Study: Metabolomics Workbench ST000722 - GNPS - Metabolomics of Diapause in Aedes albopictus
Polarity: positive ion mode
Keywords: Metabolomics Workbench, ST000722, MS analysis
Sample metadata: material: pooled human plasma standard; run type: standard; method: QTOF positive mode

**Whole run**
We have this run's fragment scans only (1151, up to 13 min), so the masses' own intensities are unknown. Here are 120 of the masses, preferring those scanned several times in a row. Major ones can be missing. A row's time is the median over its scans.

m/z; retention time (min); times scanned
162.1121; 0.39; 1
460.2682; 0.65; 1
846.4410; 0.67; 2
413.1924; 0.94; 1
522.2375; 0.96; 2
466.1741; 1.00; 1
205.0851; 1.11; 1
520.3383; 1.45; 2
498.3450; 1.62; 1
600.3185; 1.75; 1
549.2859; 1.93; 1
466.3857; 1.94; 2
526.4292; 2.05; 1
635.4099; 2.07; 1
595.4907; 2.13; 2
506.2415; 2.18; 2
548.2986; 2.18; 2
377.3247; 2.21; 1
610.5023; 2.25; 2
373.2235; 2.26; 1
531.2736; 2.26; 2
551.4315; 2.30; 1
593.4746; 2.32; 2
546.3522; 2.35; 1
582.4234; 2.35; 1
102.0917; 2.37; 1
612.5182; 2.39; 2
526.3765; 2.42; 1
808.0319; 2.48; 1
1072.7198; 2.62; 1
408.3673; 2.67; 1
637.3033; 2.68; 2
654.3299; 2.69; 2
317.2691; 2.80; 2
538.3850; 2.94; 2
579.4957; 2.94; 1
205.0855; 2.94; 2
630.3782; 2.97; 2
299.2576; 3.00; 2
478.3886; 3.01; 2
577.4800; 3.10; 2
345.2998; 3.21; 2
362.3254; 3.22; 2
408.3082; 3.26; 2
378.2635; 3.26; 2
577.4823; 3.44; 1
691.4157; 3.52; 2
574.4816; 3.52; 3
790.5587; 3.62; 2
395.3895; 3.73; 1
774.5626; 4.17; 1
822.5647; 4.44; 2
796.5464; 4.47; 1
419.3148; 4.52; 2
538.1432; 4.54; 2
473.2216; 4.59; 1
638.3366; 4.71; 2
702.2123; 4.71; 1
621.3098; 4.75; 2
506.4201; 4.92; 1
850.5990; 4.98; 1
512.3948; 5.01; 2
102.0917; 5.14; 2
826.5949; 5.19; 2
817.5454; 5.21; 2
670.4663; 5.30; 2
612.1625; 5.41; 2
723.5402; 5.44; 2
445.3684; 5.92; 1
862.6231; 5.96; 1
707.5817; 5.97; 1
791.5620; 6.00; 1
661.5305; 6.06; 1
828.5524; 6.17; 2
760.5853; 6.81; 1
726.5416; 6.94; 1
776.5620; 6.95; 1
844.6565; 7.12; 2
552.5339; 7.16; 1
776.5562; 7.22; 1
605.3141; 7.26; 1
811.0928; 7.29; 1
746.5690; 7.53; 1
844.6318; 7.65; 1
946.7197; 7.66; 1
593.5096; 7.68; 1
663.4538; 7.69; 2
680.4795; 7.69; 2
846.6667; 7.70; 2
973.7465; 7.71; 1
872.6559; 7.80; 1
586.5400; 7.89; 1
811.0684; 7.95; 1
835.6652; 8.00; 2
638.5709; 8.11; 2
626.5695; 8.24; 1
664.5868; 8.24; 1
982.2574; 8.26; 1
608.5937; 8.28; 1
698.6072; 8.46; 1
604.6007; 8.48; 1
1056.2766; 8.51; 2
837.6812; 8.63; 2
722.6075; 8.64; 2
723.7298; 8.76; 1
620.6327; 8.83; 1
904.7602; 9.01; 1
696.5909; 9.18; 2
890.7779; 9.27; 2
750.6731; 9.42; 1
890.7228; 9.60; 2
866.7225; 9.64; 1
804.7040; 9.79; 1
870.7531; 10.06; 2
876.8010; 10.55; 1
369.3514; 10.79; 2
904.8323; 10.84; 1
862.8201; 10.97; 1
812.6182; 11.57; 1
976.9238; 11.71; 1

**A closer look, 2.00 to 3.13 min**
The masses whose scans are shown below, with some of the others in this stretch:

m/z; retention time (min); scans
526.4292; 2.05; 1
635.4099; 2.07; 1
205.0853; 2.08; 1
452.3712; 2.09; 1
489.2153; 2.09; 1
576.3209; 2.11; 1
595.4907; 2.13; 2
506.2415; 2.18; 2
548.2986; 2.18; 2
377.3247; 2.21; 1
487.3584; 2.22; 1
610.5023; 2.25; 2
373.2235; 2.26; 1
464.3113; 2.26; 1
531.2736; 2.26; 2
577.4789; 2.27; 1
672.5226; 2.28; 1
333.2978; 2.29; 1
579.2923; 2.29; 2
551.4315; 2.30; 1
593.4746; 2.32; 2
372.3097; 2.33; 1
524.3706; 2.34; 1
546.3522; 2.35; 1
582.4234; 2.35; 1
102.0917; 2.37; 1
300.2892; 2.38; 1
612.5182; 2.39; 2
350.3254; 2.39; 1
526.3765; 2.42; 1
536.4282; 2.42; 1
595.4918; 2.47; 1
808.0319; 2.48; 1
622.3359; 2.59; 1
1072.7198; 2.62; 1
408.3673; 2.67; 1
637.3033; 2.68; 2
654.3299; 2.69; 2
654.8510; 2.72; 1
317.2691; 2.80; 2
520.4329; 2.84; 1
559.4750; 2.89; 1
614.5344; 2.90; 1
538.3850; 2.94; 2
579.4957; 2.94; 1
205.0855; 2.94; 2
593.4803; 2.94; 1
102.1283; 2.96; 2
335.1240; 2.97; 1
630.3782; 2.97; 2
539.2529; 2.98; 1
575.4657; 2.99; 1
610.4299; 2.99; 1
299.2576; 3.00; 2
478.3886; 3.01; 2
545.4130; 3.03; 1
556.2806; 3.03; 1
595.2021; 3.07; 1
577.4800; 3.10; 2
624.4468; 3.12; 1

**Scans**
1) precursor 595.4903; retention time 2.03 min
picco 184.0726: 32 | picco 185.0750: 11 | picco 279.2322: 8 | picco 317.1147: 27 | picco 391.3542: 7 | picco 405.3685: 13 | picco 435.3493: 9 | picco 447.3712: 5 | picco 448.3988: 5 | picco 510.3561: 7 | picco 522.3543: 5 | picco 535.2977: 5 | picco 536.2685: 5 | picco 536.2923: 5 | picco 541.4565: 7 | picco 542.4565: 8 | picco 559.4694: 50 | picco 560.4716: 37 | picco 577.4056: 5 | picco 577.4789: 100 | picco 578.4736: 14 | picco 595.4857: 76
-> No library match. No confident formula. Precursor loses H2O to 577.4789, 2 H2O to 559.4694.

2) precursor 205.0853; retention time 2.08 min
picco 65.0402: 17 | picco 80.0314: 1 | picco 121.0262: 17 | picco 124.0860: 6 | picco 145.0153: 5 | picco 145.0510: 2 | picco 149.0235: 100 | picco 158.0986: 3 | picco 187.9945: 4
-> Likely Monobutyl phthalate, CCCCOC(=O)c1ccccc1C(=O)O (C12H14O4, [M+H-H2O]+). Class: Benzene and substituted derivatives. This scan alone may not settle the call.
Possible structures for C12H14O4 [M+H-H2O]+ (probability):
- 72% Monobutyl phthalate, CCCCOC(=O)c1ccccc1C(=O)O
- 28% not listed
Assigned peaks:
- 149.0235: C8H5O3+ (C4H8 lost)

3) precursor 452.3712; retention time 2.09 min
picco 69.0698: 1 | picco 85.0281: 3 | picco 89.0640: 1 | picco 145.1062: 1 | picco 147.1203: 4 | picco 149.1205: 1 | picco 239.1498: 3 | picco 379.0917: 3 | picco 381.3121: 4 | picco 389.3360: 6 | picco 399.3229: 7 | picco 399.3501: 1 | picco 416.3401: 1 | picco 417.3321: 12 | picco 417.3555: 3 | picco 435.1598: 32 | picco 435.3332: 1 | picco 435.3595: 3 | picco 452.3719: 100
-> Best ion formula, uncertain: C27H50NO4+. This scan alone may not settle the call.

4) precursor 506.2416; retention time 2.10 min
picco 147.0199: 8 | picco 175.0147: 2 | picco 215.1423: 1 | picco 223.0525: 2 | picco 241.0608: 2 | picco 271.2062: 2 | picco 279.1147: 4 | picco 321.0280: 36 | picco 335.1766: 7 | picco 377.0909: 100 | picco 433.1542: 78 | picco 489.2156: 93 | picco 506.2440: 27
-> Likely formula C23H38O7P2 ([M+NH4]+, ion C23H42NO7P2+).
Possible structures for C23H38O7P2 [M+NH4]+ (probability):
- 18% CC(C)(C)c1cc(C(C)(C)C)c(OP2OCC3(CO2)COP(=O)(O)OC3)c(C(C)(C)C)c1 (in silico)
- 82% not listed
Assigned peaks:
- 506.2440: precursor
- 489.2156: C23H39O7P2+ (NH3 lost)
- 433.1542: C19H31O7P2+ (C4H11N lost)
- 377.0909: C15H23O7P2+
- 335.1766: C19H28O3P+
- 321.0280: C11H15O7P2+
- 147.0199: C5H8O3P+

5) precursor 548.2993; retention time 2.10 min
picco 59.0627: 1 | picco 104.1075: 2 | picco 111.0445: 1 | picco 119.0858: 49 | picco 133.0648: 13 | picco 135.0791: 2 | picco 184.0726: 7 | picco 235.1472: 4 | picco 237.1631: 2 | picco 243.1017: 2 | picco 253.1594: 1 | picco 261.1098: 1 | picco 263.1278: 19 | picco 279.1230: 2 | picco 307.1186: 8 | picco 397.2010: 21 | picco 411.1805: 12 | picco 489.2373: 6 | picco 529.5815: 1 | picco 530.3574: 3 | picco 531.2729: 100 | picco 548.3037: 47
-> Likely formula C33H38O6 ([M+NH4]+, ion C33H42NO6+).
Assigned peaks:
- 548.3037: precursor
- 531.2729: C33H39O6+ (NH3 lost)
- 411.1805: C24H27O6+
- 397.2010: C24H29O5+
- 307.1186: C16H19O6+
- 263.1278: C15H19O4+
- 235.1472: C18H19+
- 133.0648: C9H9O+
- 119.0858: C9H11+

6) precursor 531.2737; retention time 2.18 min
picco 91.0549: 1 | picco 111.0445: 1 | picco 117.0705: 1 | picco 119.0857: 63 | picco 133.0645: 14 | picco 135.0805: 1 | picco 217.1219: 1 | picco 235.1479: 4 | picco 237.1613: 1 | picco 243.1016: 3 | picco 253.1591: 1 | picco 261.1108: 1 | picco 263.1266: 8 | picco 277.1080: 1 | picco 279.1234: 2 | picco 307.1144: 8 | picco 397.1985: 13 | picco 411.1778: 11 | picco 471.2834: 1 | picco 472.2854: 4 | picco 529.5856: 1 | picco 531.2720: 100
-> Appears at about the same time as scan 5, and together they fit one molecule, C33H38O6, as [M+NH4]+ there and [M+H]+ here. So this ion is probably C33H39O6+.
Assigned peaks:
- 531.2720: precursor
- 263.1266: C15H19O4+
- 243.1016: C15H15O3+
- 235.1479: C18H19+
- 133.0645: C9H9O+
- 119.0857: C9H11+

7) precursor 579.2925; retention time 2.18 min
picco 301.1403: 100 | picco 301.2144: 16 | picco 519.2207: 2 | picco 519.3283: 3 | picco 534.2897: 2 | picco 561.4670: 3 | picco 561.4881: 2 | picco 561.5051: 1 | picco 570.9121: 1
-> Best ion formula, uncertain: C32H44NaO8+.
Assigned peaks:
- 301.2144: C18H30NaO2+
- 301.1403: C16H22NaO4+

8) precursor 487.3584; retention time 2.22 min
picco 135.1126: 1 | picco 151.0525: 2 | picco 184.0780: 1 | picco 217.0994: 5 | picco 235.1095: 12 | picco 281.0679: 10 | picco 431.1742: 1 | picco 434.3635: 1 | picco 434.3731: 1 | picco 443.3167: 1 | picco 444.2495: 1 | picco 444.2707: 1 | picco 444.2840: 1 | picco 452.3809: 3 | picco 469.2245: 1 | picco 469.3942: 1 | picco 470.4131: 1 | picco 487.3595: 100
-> Best ion formula, uncertain: C25H52NaO7+. This ion alone may not settle the call.

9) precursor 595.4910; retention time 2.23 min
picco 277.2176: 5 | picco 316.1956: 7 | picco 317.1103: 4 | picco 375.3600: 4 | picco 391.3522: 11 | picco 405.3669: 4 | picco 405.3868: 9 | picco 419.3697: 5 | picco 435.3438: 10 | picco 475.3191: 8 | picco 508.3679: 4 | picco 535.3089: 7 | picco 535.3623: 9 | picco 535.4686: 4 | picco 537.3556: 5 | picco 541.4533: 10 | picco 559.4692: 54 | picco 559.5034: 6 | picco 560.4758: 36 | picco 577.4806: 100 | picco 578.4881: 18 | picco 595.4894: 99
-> Best ion formula, uncertain: C36H67O6+. This ion alone may not settle the call.
Assigned peaks:
- 595.4894: precursor
- 578.4881: C36H66O5+•
- 577.4806: C36H65O5+ (H2O lost)
- 277.2176: C18H29O2+

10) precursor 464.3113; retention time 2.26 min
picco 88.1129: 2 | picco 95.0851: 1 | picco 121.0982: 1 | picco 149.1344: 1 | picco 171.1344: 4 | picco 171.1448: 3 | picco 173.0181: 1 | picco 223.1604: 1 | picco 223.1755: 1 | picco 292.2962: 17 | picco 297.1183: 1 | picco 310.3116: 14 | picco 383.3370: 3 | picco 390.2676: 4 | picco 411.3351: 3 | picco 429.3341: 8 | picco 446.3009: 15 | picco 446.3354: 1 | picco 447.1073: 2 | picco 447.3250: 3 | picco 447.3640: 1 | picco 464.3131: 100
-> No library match. No confident formula. Precursor loses H2O to 446.3009. Low-mass fragments fit 88.1129 C5H14N+.

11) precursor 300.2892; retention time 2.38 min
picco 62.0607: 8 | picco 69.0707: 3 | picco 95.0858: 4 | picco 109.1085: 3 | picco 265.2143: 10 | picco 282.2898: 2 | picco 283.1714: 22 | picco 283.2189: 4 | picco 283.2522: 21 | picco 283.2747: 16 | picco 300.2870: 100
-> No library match. No confident formula. Low-mass fragments fit 95.0858 C7H11+, 69.0707 C5H9+, 62.0607 C2H8NO+.

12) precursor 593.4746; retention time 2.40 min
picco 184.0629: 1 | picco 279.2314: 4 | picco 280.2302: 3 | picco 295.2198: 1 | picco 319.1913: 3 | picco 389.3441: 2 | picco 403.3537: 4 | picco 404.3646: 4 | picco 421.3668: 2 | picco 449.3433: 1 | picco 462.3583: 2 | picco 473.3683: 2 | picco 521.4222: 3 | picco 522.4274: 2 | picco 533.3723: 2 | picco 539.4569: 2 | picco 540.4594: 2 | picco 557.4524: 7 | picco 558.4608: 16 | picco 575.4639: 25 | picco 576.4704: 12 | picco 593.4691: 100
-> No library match. No confident formula. Precursor loses H2O to 575.4639, 2 H2O to 557.4524.

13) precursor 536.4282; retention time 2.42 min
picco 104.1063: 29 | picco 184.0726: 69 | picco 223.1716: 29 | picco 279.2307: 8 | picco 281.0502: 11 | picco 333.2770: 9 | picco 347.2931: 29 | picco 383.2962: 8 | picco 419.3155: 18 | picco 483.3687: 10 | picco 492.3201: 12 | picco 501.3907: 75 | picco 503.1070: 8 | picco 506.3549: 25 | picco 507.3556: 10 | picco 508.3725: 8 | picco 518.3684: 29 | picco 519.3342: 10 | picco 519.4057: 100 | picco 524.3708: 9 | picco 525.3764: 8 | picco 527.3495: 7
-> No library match. No confident formula. Precursor loses H2O + NH3 to 501.3907. Low-mass fragments fit 104.1063 C5H14NO+.

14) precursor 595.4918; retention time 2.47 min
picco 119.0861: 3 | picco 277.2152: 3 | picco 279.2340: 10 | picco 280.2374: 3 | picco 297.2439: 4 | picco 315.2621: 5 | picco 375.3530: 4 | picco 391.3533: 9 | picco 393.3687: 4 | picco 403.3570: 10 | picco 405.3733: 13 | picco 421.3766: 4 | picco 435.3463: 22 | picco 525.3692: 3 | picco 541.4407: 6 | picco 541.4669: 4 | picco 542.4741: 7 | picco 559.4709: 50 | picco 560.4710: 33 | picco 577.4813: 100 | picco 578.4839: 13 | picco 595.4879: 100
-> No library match. No confident formula. Precursor loses H2O to 577.4813, 2 H2O to 559.4709.

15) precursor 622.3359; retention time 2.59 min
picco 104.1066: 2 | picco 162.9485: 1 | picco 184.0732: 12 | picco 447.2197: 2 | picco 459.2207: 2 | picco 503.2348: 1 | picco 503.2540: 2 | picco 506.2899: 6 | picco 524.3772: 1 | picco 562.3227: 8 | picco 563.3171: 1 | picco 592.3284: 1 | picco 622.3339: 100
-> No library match. No confident formula. Precursor loses CH2O to 592.3284. Low-mass fragments fit 104.1066 C5H14NO+.

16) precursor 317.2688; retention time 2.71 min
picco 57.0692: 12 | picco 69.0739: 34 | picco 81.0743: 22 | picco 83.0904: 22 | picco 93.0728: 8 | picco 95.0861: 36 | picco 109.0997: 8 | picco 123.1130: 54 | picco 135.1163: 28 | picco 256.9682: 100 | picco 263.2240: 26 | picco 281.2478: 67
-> Likely formula C18H36O4 ([M+H]+, ion C18H37O4+).

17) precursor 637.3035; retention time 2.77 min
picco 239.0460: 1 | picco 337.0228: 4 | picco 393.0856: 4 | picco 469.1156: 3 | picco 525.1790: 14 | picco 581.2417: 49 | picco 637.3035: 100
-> Best ion formula, uncertain: C33H51O8P2+. This ion alone may not settle the call.
Assigned peaks:
- 637.3035: precursor
- 581.2417: C29H43O8P2+ (C4H8 lost)
- 525.1790: C25H35O8P2+
- 469.1156: C21H27O8P2+
- 393.0856: C15H23O8P2+
- 337.0228: C11H15O8P2+

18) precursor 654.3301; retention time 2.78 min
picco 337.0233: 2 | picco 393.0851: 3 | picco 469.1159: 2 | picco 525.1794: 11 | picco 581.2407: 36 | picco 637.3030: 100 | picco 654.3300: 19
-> Tentatively CC(C)(C)c1ccc(OP2(=O)OCC3(CO2)COP(=O)(Oc2ccc(C(C)(C)C)cc2C(C)(C)C)OC3)c(C(C)(C)C)c1 (C33H50O8P2, [M+NH4]+).
Possible structures for C33H50O8P2 [M+NH4]+ (probability):
- 63% CC(C)(C)c1ccc(OP2(=O)OCC3(CO2)COP(=O)(Oc2ccc(C(C)(C)C)cc2C(C)(C)C)OC3)c(C(C)(C)C)c1
- 37% not listed
Assigned peaks:
- 654.3300: precursor
- 637.3030: C33H51O8P2+ (NH3 lost)
- 581.2407: C29H43O8P2+ (C4H11N lost)
- 525.1794: C25H35O8P2+

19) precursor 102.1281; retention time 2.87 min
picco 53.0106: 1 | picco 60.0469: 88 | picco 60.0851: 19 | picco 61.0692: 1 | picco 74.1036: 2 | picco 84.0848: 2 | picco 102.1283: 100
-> Best ion formula, uncertain: C6H16N+.

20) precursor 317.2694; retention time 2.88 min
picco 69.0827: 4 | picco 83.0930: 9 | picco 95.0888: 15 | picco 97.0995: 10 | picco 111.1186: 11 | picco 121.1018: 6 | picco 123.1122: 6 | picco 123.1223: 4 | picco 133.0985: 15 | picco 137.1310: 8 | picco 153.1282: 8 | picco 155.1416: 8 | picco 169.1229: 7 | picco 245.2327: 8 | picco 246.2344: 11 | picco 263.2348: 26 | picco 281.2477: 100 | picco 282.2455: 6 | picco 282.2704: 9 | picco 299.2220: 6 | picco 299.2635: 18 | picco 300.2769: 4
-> Best ion formula, uncertain: C18H37O4+.
Possible structures for C18H36O4 [M+H]+ (probability):
- 7% 9,10-Dihydroxystearic acid, CCCCCCCCC(O)C(O)CCCCCCCC(=O)O
- 3% 10,18-dihydroxyoctadecanoic acid, O=C(O)CCCCCCCCC(O)CCCCCCCCO
- 90% not listed
Assigned peaks:
- 281.2477: C18H33O2+ (2 H2O lost)
- 246.2344: C18H30+•
- 169.1229: C10H17O2+
- 153.1282: C10H17O+
- 121.1018: C9H13+

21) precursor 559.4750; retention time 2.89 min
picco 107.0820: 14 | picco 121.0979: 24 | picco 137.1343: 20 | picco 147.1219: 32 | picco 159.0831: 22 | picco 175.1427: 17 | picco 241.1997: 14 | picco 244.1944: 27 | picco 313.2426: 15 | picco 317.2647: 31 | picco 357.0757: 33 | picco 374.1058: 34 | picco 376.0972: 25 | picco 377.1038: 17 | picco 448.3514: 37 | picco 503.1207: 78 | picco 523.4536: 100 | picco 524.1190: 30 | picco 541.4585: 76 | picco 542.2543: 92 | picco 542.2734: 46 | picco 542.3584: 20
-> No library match. No confident formula. Precursor loses 2 H2O to 523.4536.

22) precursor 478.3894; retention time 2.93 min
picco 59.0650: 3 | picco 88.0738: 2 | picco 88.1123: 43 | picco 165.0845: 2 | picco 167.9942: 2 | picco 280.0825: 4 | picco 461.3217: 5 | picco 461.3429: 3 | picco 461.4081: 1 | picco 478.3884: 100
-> The ion is C29H52NO4+. This scan alone may not settle the call.
Assigned peaks:
- 478.3884: precursor
- 88.1123: C5H14N+

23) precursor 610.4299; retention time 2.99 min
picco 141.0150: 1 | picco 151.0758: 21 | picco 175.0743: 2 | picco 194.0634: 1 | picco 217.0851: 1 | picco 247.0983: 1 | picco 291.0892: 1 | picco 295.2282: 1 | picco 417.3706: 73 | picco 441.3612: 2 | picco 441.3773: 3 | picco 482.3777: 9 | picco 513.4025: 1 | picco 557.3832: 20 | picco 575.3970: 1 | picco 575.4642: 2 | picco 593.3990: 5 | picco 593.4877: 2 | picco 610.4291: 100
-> Likely formula C34H56O8 ([M+NH4]+, ion C34H60NO8+).

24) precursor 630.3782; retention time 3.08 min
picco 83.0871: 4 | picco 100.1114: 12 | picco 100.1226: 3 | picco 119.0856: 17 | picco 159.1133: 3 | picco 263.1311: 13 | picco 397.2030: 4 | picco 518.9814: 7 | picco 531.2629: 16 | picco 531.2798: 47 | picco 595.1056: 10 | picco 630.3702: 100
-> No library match. No confident formula. Low-mass fragments fit 119.0856 C9H11+, 100.1114 C6H14N+.

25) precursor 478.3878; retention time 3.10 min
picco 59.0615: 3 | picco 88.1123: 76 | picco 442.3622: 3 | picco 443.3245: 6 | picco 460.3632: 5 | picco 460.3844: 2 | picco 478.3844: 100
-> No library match. Candidate ion formulas, none certain: C29H52NO4+, score 0.35. Low-mass fragments fit 88.1123 C5H14N+.

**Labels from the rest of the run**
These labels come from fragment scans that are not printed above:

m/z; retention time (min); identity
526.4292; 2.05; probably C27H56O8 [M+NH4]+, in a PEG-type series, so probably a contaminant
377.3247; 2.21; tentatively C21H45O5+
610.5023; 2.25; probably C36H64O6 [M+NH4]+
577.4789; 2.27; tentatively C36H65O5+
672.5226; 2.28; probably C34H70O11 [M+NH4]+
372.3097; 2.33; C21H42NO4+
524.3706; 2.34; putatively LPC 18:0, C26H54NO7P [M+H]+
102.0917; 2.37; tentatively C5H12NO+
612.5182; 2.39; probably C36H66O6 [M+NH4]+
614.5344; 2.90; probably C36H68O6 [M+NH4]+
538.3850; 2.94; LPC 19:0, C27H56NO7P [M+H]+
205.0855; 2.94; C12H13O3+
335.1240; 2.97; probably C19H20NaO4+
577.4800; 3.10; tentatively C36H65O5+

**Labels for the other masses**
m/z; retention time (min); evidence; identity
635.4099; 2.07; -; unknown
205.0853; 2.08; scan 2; likely Monobutyl phthalate, C12H14O4 [M+H-H2O]+, usually a lab contaminant
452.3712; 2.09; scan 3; tentatively C27H50NO4+
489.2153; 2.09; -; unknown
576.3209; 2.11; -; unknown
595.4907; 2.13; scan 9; tentatively C36H67O6+
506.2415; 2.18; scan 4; probably C23H38O7P2 [M+NH4]+
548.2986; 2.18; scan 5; probably C33H38O6 [M+NH4]+
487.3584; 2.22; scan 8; tentatively C25H52NaO7+
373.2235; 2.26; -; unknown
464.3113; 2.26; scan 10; unknown
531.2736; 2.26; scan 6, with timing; probably [M+H]+ of the molecule that gives 548.2986 (C33H38O6)
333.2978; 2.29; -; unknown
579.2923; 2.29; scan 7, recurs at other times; tentatively C32H44NaO8+ (perhaps background, or a peak's tail)
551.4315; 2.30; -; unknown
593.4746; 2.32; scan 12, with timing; probably [M+H]+ of the molecule that gives 610.5023 (C36H64O6)
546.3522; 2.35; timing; probably [M+Na]+ of the molecule that gives 524.3706 (putatively LPC 18:0)
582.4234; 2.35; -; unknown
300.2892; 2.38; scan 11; unknown
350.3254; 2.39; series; likely an ethoxylated polymer, one of a series with steps of C2H4O
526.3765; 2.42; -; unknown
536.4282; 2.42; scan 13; unknown
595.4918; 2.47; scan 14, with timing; probably [M+H]+ of the molecule that gives 612.5182 (C36H66O6)
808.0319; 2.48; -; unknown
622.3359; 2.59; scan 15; unknown
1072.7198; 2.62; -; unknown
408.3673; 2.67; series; likely an ethoxylated polymer, one of a series with steps of C2H4O
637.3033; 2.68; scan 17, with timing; probably [M+H]+ of the molecule that gives 654.3299 (C33H50O8P2), usually a lab contaminant
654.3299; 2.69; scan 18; tentatively CC(C)(C)c1ccc(OP2(=O)OCC3(CO2)COP(=O)(Oc2ccc(C(C)(C)C)cc2C(C)(C)C)OC3)c(C(C)(C)C)c1, C33H50O8P2 [M+NH4]+, usually a lab contaminant
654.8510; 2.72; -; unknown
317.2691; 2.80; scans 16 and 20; probably C18H36O4 [M+H]+
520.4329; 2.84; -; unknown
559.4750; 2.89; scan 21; unknown
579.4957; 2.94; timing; probably [M+H-H2O]+ of the molecule that gives 614.5344 (C36H68O6)
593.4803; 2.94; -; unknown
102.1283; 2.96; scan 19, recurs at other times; tentatively C6H16N+ (perhaps background, or a peak's tail)
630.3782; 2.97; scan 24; unknown
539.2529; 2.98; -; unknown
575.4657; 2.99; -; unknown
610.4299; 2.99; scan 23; probably C34H56O8 [M+NH4]+
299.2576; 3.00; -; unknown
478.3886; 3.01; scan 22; probably C29H52NO4+
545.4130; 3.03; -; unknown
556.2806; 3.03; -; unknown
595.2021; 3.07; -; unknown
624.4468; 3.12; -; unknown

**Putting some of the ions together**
- At 2.18 min, 2 masses probably come from one molecule, C33H38O6: 548.2986 [M+NH4]+ and 531.2736 [M+H]+.
- At 2.25 min, 2 masses probably come from one molecule, C36H64O6: 610.5023 [M+NH4]+ and 593.4746 [M+H]+.
- At 2.34 min, 2 masses probably come from one molecule, putatively LPC 18:0 (C26H54NO7P): 524.3706 [M+H]+ and 546.3522 [M+Na]+.
- At 2.39 min, 2 masses probably come from one molecule, C36H66O6: 612.5182 [M+NH4]+ and 595.4918 [M+H]+.
- At 2.69 min, 2 masses probably come from one molecule, tentatively CC(C)(C)c1ccc(OP2(=O)OCC3(CO2)COP(=O)(Oc2ccc(C(C)(C)C)cc2C(C)(C)C)OC3)c(C(C)(C)C)c1 (C33H50O8P2), usually a lab contaminant: 654.3299 [M+NH4]+ and 637.3033 [M+H]+.
- At 2.90 min, 2 masses probably come from one molecule, C36H68O6: 614.5344 [M+NH4]+ and 579.4957 [M+H-H2O]+.